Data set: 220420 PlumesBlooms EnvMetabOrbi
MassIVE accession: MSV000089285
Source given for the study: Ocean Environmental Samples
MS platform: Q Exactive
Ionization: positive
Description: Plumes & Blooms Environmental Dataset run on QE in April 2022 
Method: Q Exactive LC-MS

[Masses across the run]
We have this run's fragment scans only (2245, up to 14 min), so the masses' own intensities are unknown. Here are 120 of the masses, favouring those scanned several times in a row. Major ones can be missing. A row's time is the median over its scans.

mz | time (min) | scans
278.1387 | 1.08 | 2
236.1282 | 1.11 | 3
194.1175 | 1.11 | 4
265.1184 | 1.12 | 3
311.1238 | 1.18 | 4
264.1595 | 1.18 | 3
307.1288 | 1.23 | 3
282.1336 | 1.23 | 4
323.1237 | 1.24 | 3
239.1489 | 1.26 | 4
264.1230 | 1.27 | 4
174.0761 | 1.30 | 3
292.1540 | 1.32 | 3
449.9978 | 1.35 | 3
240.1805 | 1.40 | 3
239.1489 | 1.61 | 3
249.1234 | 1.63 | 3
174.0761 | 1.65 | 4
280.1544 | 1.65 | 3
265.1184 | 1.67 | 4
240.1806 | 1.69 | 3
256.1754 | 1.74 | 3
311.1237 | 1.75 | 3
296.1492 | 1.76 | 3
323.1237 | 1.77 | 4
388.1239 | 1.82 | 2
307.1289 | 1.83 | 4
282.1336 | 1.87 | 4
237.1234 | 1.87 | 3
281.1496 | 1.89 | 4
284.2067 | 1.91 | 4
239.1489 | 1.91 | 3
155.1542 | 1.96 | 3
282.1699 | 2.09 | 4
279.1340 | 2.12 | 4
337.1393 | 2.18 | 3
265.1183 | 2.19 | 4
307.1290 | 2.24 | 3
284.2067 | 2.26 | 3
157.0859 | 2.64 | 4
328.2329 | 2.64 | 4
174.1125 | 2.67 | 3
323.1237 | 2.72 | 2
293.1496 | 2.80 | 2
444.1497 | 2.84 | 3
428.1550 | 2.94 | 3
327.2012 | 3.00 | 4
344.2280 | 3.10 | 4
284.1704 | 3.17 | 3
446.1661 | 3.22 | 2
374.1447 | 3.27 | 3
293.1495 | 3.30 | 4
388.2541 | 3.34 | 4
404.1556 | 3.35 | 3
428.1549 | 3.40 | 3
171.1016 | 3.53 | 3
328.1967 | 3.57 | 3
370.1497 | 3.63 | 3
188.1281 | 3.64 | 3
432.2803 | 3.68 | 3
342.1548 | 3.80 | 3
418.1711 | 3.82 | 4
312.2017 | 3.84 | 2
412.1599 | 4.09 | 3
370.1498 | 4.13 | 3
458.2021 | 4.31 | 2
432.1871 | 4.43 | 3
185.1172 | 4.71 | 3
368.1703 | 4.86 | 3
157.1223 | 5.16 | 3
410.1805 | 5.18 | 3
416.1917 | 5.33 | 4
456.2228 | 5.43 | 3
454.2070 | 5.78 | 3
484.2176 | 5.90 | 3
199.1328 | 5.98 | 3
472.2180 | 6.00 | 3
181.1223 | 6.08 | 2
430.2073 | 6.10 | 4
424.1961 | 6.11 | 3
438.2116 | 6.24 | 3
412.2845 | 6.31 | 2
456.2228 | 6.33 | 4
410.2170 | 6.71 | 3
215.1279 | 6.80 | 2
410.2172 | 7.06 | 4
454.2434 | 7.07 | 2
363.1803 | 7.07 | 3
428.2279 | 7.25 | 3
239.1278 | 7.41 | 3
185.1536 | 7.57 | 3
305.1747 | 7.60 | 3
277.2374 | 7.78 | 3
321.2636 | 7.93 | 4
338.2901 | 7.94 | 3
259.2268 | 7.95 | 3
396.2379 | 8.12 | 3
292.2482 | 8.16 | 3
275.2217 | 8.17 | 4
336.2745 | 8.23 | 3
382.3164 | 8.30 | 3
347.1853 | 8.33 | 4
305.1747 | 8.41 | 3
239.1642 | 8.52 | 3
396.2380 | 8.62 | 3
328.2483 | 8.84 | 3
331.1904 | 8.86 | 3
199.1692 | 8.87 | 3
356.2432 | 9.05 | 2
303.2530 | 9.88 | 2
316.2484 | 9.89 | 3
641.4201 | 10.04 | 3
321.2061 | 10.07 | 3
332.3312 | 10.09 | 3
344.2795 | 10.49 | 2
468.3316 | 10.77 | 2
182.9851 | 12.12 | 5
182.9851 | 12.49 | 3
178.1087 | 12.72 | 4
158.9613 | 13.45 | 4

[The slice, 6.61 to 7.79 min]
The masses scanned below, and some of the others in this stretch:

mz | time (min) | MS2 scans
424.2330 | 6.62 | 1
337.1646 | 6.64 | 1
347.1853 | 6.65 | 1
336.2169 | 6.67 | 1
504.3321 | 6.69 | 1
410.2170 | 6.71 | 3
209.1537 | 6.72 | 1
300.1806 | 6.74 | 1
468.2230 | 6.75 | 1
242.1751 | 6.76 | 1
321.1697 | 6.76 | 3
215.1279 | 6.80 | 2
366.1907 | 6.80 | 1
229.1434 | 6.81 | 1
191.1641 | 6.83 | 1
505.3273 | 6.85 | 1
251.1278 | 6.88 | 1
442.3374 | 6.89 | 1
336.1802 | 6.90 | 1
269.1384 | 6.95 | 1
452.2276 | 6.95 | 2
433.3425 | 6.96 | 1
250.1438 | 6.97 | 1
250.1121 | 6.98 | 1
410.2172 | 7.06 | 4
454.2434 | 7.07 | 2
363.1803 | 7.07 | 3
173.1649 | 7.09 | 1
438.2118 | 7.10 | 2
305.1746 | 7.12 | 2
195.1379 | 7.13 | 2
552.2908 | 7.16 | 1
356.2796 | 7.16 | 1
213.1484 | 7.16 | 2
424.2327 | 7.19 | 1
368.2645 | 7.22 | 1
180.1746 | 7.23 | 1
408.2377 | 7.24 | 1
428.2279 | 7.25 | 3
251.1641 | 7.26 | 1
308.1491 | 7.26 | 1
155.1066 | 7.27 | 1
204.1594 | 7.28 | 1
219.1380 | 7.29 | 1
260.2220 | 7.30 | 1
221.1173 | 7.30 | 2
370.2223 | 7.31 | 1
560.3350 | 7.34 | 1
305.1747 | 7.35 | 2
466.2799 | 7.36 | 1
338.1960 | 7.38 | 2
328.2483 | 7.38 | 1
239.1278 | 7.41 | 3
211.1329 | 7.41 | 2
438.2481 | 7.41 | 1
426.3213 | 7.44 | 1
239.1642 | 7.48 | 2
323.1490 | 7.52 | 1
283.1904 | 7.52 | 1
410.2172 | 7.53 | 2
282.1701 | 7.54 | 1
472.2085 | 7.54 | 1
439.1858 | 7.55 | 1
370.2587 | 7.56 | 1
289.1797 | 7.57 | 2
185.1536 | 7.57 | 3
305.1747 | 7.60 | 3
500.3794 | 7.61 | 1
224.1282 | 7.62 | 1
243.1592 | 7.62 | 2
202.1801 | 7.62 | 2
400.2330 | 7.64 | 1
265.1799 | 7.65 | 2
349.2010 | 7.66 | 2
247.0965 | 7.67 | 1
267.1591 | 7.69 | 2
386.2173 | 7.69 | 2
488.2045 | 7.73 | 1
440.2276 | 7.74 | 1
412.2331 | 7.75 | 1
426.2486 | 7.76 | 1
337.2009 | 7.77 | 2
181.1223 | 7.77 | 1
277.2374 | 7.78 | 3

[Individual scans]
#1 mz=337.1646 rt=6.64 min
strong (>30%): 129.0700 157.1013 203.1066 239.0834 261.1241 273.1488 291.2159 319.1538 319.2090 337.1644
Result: Ion formula probably C18H25O6+.
Assigned peaks: 129.0700 = C10H9+; 157.1013 = C12H13+; 203.1066 = C13H15O2+; 273.1488 = C17H21O3+ loss of CH2O2 + H2O; 319.1538 = C18H23O5+ loss of H2O; 337.1644 = C18H25O6+ precursor

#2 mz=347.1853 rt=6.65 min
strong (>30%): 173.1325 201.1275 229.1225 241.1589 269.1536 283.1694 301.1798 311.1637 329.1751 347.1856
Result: Composition C20H27O5+; not identified further.
Assigned peaks: 173.1325 = C13H17+; 201.1275 = C14H17O+; 229.1225 = C15H17O2+; 241.1589 = C17H21O+; 269.1536 = C18H21O2+ loss of C2H6O3; 283.1694 = C19H23O2+ loss of CH2O2 + H2O; 301.1798 = C19H25O3+ loss of CH2O2; 311.1637 = C20H23O3+ loss of 2 H2O; 329.1751 = C20H25O4+ loss of H2O; 347.1856 = C20H27O5+ precursor

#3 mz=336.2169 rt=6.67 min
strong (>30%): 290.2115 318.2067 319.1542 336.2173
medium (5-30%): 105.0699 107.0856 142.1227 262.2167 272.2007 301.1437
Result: Composition C19H30NO4+; not identified further.
Assigned peaks: 105.0699 = C8H9+; 107.0856 = C8H11+; 142.1227 = C8H16NO+; 262.2167 = C17H28NO+ loss of C2H2O3; 272.2007 = C18H26NO+ loss of CH2O2 + H2O; 290.2115 = C18H28NO2+ loss of CH2O2; 318.2067 = C19H28NO3+ loss of H2O; 336.2173 = C19H30NO4+ precursor

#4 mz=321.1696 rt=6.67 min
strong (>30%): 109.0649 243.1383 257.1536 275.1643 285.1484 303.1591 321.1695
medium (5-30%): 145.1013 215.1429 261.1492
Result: Composition C18H25O5+; not identified further.
Assigned peaks: 109.0649 = C7H9O+; 145.1013 = C11H13+; 215.1429 = C15H19O+; 243.1383 = C16H19O2+ loss of C2H6O3; 257.1536 = C17H21O2+ loss of CH2O2 + H2O; 261.1492 = C16H21O3+ loss of C2H4O2; 275.1643 = C17H23O3+ loss of CH2O2; 285.1484 = C18H21O3+ loss of 2 H2O; 303.1591 = C18H23O4+ loss of H2O; 321.1695 = C18H25O5+ precursor

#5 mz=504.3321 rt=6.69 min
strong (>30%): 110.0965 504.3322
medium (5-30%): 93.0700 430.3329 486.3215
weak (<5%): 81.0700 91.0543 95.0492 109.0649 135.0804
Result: Composition C29H46NO6+; not identified further.
Assigned peaks: 93.0700 = C7H9+; 109.0649 = C7H9O+; 110.0965 = C7H12N+; 430.3329 = C27H44NO3+ loss of C2H2O3; 486.3215 = C29H44NO5+ loss of H2O; 504.3322 = C29H46NO6+ precursor

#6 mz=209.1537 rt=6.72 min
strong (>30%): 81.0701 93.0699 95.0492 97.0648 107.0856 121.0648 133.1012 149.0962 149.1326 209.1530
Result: Composition C13H21O2+; not identified further.
Assigned peaks: 81.0701 = C6H9+; 93.0699 = C7H9+; 95.0492 = C6H7O+; 97.0648 = C6H9O+; 107.0856 = C8H11+; 121.0648 = C8H9O+ loss of C5H12O; 149.0962 = C10H13O+ loss of C3H8O; 149.1326 = C11H17+ loss of C2H4O2; 209.1530 = C13H21O2+ precursor

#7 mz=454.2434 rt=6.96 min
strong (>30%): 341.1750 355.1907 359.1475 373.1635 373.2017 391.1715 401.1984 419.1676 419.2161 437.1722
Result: Composition C23H36NO8+; not identified further.
Assigned peaks: 341.1750 = C21H25O4+; 355.1907 = C22H27O4+; 373.2017 = C22H29O5+

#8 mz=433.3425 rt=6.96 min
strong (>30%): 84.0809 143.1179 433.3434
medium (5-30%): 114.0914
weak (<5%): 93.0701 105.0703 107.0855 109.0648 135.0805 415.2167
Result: Ion formula probably C26H45N2O3+.
Assigned peaks: 84.0809 = C5H10N+; 93.0701 = C7H9+; 105.0703 = C8H9+; 107.0855 = C8H11+; 109.0648 = C7H9O+; 114.0914 = C6H12NO+; 135.0805 = C9H11O+; 143.1179 = C7H15N2O+; 433.3434 = C26H45N2O3+ precursor

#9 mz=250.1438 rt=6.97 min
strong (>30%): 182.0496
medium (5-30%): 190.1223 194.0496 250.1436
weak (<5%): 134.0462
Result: Composition C14H20NO3+; not identified further. A better scan would help confirm this. Much of the strong signal is not assigned to this ion.

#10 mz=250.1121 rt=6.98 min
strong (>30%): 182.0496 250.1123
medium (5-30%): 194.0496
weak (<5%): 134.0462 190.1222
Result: Likely N-(3-methylbut-2-enyl)-2-methylsulfanyl-7H-purin-6-amine, CSc1nc(NCC=C(C)C)c2[nH]cnc2n1 (C11H15N5S, [M+H]+).
Possible structures for C11H15N5S [M+H]+ (probability): N-(3-methylbut-2-enyl)-2-methylsulfanyl-7H-purin-6-amine, CSc1nc(NCC=C(C)C)c2[nH]cnc2n1: 0.76; other: 0.24
Assigned peaks: 182.0496 = C6H8N5S+ (piece *Nc1nc(SC)nc2nc[nH]c12); 194.0496 = C7H8N5S+ (piece *CNc1nc(SC)nc2nc[nH]c12); 250.1123 = C11H16N5S+ precursor

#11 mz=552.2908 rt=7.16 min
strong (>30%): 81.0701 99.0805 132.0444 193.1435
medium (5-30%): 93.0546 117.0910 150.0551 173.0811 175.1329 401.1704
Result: Small ions: 173.0811 C8H13O4+, 117.0910 C6H13O2+, 99.0805 C6H11O+, 93.0546 C3H9O3+, 81.0701 C6H9+.

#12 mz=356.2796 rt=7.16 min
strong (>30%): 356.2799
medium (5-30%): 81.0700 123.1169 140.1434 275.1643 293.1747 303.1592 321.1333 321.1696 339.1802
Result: Ion formula probably C20H38NO4+. A better scan would help confirm this.

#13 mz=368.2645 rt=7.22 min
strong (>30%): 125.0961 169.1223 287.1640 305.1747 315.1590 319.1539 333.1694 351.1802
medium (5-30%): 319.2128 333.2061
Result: Ion C17H38NO7+, likely [M+NH4]+ of C17H34O7; structure open. Much of the strong signal is not assigned to this ion.

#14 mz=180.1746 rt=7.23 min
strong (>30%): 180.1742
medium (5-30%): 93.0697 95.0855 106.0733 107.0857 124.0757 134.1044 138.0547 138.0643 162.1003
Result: Ion formula probably C12H22N+.

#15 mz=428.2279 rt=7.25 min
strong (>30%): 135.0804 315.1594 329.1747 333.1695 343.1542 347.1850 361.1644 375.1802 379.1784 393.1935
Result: Ion C21H34NO8+, likely [M+NH4]+ of C21H30O8; structure open.
Assigned peaks: 135.0804 = C9H11O+; 315.1594 = C19H23O4+; 329.1747 = C20H25O4+; 333.1695 = C19H25O5+; 343.1542 = C20H23O5+; 347.1850 = C20H27O5+; 361.1644 = C20H25O6+; 375.1802 = C21H27O6+ loss of 2 H2O + NH3

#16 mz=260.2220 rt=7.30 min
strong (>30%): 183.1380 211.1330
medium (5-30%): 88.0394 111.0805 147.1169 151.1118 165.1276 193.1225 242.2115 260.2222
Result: Ion C14H30NO3+, likely [M+H]+ of C14H29NO3; structure open.
Assigned peaks: 88.0394 = C3H6NO2+; 111.0805 = C7H11O+; 147.1169 = C11H15+; 165.1276 = C11H17O+; 183.1380 = C11H19O2+; 242.2115 = C14H28NO2+ loss of H2O; 260.2222 = C14H30NO3+ precursor

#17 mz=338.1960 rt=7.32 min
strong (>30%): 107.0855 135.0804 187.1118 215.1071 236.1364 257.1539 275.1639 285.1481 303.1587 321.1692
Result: Precursor loses NH3 to 321.1692, H2O + NH3 to 303.1587. Small ions: 135.0804 C9H11O+, 107.0855 C8H11+.

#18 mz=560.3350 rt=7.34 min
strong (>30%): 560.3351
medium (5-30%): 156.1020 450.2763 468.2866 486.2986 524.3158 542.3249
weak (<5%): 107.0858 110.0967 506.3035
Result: Formula candidates: C28H51NO8P+, score 0.90. Top candidate: [M+H]+ of C28H50NO8P. If C28H51NO8P+: fragments: 542.3249 C28H49NO7P+, 506.3035 C28H45NO5P+, 486.2986 C25H45NO6P+, 468.2866 C25H43NO5P+, 450.2763 C25H41NO4P+, 156.1020 C8H14NO2+, 110.0967 C7H12N+, 107.0858 C8H11+. Precursor loses H2O to 542.3249, 3 H2O to 506.3035.

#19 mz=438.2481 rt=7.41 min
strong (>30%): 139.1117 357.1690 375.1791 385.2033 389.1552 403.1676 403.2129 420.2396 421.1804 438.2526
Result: Small ions: 139.1117 C9H15O+.

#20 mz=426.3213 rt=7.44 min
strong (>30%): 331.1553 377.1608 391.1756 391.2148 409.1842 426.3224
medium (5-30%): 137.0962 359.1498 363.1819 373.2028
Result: Small ions: 137.0962 C9H13O+.

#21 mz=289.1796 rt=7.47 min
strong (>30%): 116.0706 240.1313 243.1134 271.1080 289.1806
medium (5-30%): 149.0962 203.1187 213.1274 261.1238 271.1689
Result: Ion formula probably C18H25O3+.

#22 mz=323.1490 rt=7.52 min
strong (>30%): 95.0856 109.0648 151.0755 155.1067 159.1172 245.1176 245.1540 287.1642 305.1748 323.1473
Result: Composition C17H23O6+; not identified further.
Assigned peaks: 95.0856 = C7H11+; 109.0648 = C7H9O+; 151.0755 = C9H11O2+; 155.1067 = C9H15O2+; 159.1172 = C12H15+; 245.1176 = C15H17O3+ loss of C2H6O3; 245.1540 = C16H21O2+ loss of CH2O4; 323.1473 = C17H23O6+ precursor

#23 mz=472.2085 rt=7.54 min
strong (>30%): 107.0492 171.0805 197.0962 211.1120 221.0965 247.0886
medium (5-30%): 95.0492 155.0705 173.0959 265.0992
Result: Ion formula probably C23H35ClNO7+.
Assigned peaks: 95.0492 = C6H7O+; 107.0492 = C7H7O+; 155.0705 = C8H11O3+; 171.0805 = C12H11O+; 173.0959 = C12H13O+; 197.0962 = C14H13O+; 211.1120 = C15H15O+; 221.0965 = C16H13O+; 247.0886 = C15H16ClO+; 265.0992 = C15H18ClO2+

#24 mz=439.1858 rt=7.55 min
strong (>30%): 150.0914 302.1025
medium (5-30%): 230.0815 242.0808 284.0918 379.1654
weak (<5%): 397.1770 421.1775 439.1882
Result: Ion formula probably C24H27N2O6+.
Assigned peaks: 150.0914 = C9H12NO+; 230.0815 = C13H12NO3+; 242.0808 = C14H12NO3+; 284.0918 = C16H14NO4+; 302.1025 = C16H16NO5+; 379.1654 = C22H23N2O4+ loss of C2H4O2; 439.1882 = C24H27N2O6+ precursor

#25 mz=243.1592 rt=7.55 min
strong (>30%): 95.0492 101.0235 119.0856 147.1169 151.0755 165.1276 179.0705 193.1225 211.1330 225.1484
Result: Composition C13H23O4+; not identified further.
Assigned peaks: 95.0492 = C6H7O+; 101.0235 = C4H5O3+; 119.0856 = C9H11+; 147.1169 = C11H15+; 165.1276 = C11H17O+ loss of C2H6O3; 193.1225 = C12H17O2+; 211.1330 = C12H19O3+ loss of CH4O; 225.1484 = C13H21O3+ loss of H2O

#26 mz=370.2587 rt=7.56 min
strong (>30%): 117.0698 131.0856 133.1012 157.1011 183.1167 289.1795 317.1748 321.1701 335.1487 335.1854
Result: Ion C20H36NO5+, likely [M+NH4]+ of C20H32O5; structure open.
Assigned peaks: 117.0698 = C9H9+; 131.0856 = C10H11+; 157.1011 = C12H13+; 183.1167 = C14H15+; 289.1795 = C18H25O3+

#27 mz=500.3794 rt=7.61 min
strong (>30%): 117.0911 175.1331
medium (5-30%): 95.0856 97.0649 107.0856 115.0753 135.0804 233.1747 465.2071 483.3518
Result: [M+NH4]+ of C24H50O9; probably PPG (8), CC(O)COC(C)COC(C)COC(C)COC(C)COC(C)COC(C)COC(C)CO or a near isomer.
Possible structures for C24H50O9 [M+NH4]+ (probability): PPG (8), CC(O)COC(C)COC(C)COC(C)COC(C)COC(C)COC(C)COC(C)CO: 0.22; other: 0.78
Assigned peaks: 95.0856 = C7H11+; 97.0649 = C6H9O+; 107.0856 = C8H11+; 115.0753 = C6H11O2+; 117.0911 = C6H13O2+; 135.0804 = C9H11O+; 175.1331 = C9H19O3+; 233.1747 = C12H25O4+; 483.3518 = C24H51O9+ loss of NH3

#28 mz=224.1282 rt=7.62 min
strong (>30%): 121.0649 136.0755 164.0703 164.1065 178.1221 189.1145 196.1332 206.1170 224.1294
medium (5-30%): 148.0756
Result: Composition C12H18NO3+; not identified further.
Assigned peaks: 121.0649 = C8H9O+; 136.0755 = C8H10NO+ loss of C4H8O2; 148.0756 = C9H10NO+ loss of C3H8O2; 164.0703 = C9H10NO2+ loss of C3H8O; 164.1065 = C10H14NO+ loss of C2H4O2; 178.1221 = C11H16NO+ loss of CH2O2; 189.1145 = C12H15NO+•; 196.1332 = C11H18NO2+ loss of CO; 206.1170 = C12H16NO2+ loss of H2O; 224.1294 = C12H18NO3+ precursor

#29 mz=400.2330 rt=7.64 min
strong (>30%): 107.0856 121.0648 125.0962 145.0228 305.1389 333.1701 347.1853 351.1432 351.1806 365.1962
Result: Ion formula probably C20H34NO7+.
Assigned peaks: 107.0856 = C8H11+; 121.0648 = C8H9O+; 125.0962 = C8H13O+; 305.1389 = C17H21O5+; 333.1701 = C19H25O5+; 347.1853 = C20H27O5+ loss of 2 H2O + NH3; 351.1806 = C19H27O6+; 365.1962 = C20H29O6+ loss of H2O + NH3

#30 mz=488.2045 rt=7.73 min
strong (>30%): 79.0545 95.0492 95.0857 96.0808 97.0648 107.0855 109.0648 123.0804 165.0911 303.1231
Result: Formula candidates: C22H35NO9P+, score 0.69; C27H31NNaO6+, score 0.27. Top candidate: [M+H]+ of C22H34NO9P. If C22H35NO9P+: assigned product ions: 303.1231 C17H19O5+, 165.0911 C10H13O2+, 123.0804 C8H11O+, 109.0648 C7H9O+, 107.0855 C8H11+, 97.0648 C6H9O+, 96.0808 C6H10N+, 95.0857 C7H11+, 95.0492 C6H7O+, 79.0545 C6H7+.

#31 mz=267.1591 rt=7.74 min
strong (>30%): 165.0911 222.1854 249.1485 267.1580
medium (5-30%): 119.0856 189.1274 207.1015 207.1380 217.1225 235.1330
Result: Composition C15H23O4+; not identified further.
Assigned peaks: 119.0856 = C9H11+; 165.0911 = C10H13O2+; 189.1274 = C13H17O+ loss of C2H6O3; 207.1015 = C12H15O3+ loss of C3H8O; 207.1380 = C13H19O2+ loss of C2H4O2; 217.1225 = C14H17O2+; 235.1330 = C14H19O3+ loss of CH4O; 249.1485 = C15H21O3+ loss of H2O; 267.1580 = C15H23O4+ precursor

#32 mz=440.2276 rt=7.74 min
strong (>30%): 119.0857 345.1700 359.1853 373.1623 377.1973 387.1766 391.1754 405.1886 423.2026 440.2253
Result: Small ions: 119.0857 C9H11+.

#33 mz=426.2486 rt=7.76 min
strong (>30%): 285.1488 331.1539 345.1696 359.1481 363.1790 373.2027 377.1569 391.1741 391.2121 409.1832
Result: Ion C22H36NO7+, likely [M+NH4]+ of C22H32O7; structure open.
Assigned peaks: 331.1539 = C19H23O5+; 345.1696 = C20H25O5+; 391.2121 = C22H31O6+ loss of H2O + NH3

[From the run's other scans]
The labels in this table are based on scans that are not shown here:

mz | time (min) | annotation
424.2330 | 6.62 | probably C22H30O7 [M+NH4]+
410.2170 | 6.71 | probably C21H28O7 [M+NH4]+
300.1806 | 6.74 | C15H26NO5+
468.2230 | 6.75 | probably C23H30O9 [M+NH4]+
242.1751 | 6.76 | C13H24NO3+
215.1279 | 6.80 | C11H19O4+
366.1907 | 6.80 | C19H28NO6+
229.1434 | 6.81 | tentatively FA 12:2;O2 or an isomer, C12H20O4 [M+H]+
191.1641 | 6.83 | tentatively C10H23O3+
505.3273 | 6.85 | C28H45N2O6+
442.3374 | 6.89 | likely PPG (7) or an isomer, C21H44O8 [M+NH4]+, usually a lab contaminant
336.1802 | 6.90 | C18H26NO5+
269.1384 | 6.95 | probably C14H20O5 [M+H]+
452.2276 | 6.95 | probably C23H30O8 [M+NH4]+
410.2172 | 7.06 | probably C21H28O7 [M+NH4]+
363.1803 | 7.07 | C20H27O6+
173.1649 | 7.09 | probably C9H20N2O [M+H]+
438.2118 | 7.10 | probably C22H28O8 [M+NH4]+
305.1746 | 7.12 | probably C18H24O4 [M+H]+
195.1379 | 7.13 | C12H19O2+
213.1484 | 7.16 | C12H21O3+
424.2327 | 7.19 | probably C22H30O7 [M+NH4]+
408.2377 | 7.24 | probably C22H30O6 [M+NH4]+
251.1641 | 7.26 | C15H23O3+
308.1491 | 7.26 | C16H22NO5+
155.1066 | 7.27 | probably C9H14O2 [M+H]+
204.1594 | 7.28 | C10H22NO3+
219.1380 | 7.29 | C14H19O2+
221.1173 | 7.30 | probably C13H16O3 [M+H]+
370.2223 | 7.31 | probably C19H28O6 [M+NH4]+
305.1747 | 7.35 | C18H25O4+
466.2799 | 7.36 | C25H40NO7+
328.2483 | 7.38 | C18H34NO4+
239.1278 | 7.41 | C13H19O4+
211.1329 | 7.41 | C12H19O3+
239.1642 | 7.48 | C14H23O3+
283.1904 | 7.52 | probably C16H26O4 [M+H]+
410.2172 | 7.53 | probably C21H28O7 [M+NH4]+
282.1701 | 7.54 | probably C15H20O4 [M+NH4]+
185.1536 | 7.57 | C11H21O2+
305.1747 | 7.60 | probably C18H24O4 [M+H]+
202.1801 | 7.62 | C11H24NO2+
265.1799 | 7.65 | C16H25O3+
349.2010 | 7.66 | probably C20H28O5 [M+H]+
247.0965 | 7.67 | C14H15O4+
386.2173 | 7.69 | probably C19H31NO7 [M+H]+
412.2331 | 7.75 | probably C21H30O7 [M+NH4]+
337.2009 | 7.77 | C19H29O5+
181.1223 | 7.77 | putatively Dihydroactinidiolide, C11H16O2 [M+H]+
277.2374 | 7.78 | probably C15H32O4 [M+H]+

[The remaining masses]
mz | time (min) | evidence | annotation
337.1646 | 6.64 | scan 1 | tentatively C18H25O6+
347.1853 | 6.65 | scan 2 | C20H27O5+
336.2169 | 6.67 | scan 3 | C19H30NO4+
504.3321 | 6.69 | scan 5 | C29H46NO6+
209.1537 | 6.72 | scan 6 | C13H21O2+
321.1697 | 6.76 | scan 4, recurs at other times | C18H25O5+ (perhaps background, or a peak's tail)
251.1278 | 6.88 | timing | probably [M+H-H2O]+ of the molecule that gives 269.1384 (C14H20O5)
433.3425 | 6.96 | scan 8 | tentatively C26H45N2O3+
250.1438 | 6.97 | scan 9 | probably C14H20NO3+ (the spectrum may be mixed)
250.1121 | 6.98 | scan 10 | likely N-(3-methylbut-2-enyl)-2-methylsulfanyl-7H-purin-6-amine, C11H15N5S [M+H]+
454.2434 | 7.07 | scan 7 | C23H36NO8+
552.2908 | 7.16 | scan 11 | unknown
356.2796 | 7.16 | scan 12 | tentatively C20H38NO4+
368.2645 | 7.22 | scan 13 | probably C17H34O7 [M+NH4]+ (the spectrum may be mixed)
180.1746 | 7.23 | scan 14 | tentatively C12H22N+
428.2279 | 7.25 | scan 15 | probably C21H30O8 [M+NH4]+
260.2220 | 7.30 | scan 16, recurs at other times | probably C14H29NO3 [M+H]+ (perhaps background, or a peak's tail)
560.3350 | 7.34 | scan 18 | unknown
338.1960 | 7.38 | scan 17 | unknown
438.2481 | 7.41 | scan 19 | unknown
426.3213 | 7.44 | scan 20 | unknown
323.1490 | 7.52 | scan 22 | C17H23O6+
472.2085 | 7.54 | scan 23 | tentatively C23H35ClNO7+
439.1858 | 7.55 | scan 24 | tentatively C24H27N2O6+
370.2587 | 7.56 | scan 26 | probably C20H32O5 [M+NH4]+
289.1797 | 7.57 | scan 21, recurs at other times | tentatively C18H25O3+ (perhaps background, or a peak's tail)
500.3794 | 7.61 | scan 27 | likely PPG (8) or an isomer, C24H50O9 [M+NH4]+, usually a lab contaminant
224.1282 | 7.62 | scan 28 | C12H18NO3+
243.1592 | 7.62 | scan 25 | C13H23O4+
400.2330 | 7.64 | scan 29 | tentatively C20H34NO7+
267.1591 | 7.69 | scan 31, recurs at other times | C15H23O4+ (perhaps background, or a peak's tail)
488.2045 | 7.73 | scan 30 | unknown
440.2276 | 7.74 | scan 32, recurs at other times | unknown (perhaps background, or a peak's tail)
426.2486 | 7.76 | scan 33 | probably C22H32O7 [M+NH4]+

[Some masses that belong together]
- At 6.95 min, 2 masses probably come from one molecule, C14H20O5: 269.1384 [M+H]+ and 251.1278 [M+H-H2O]+.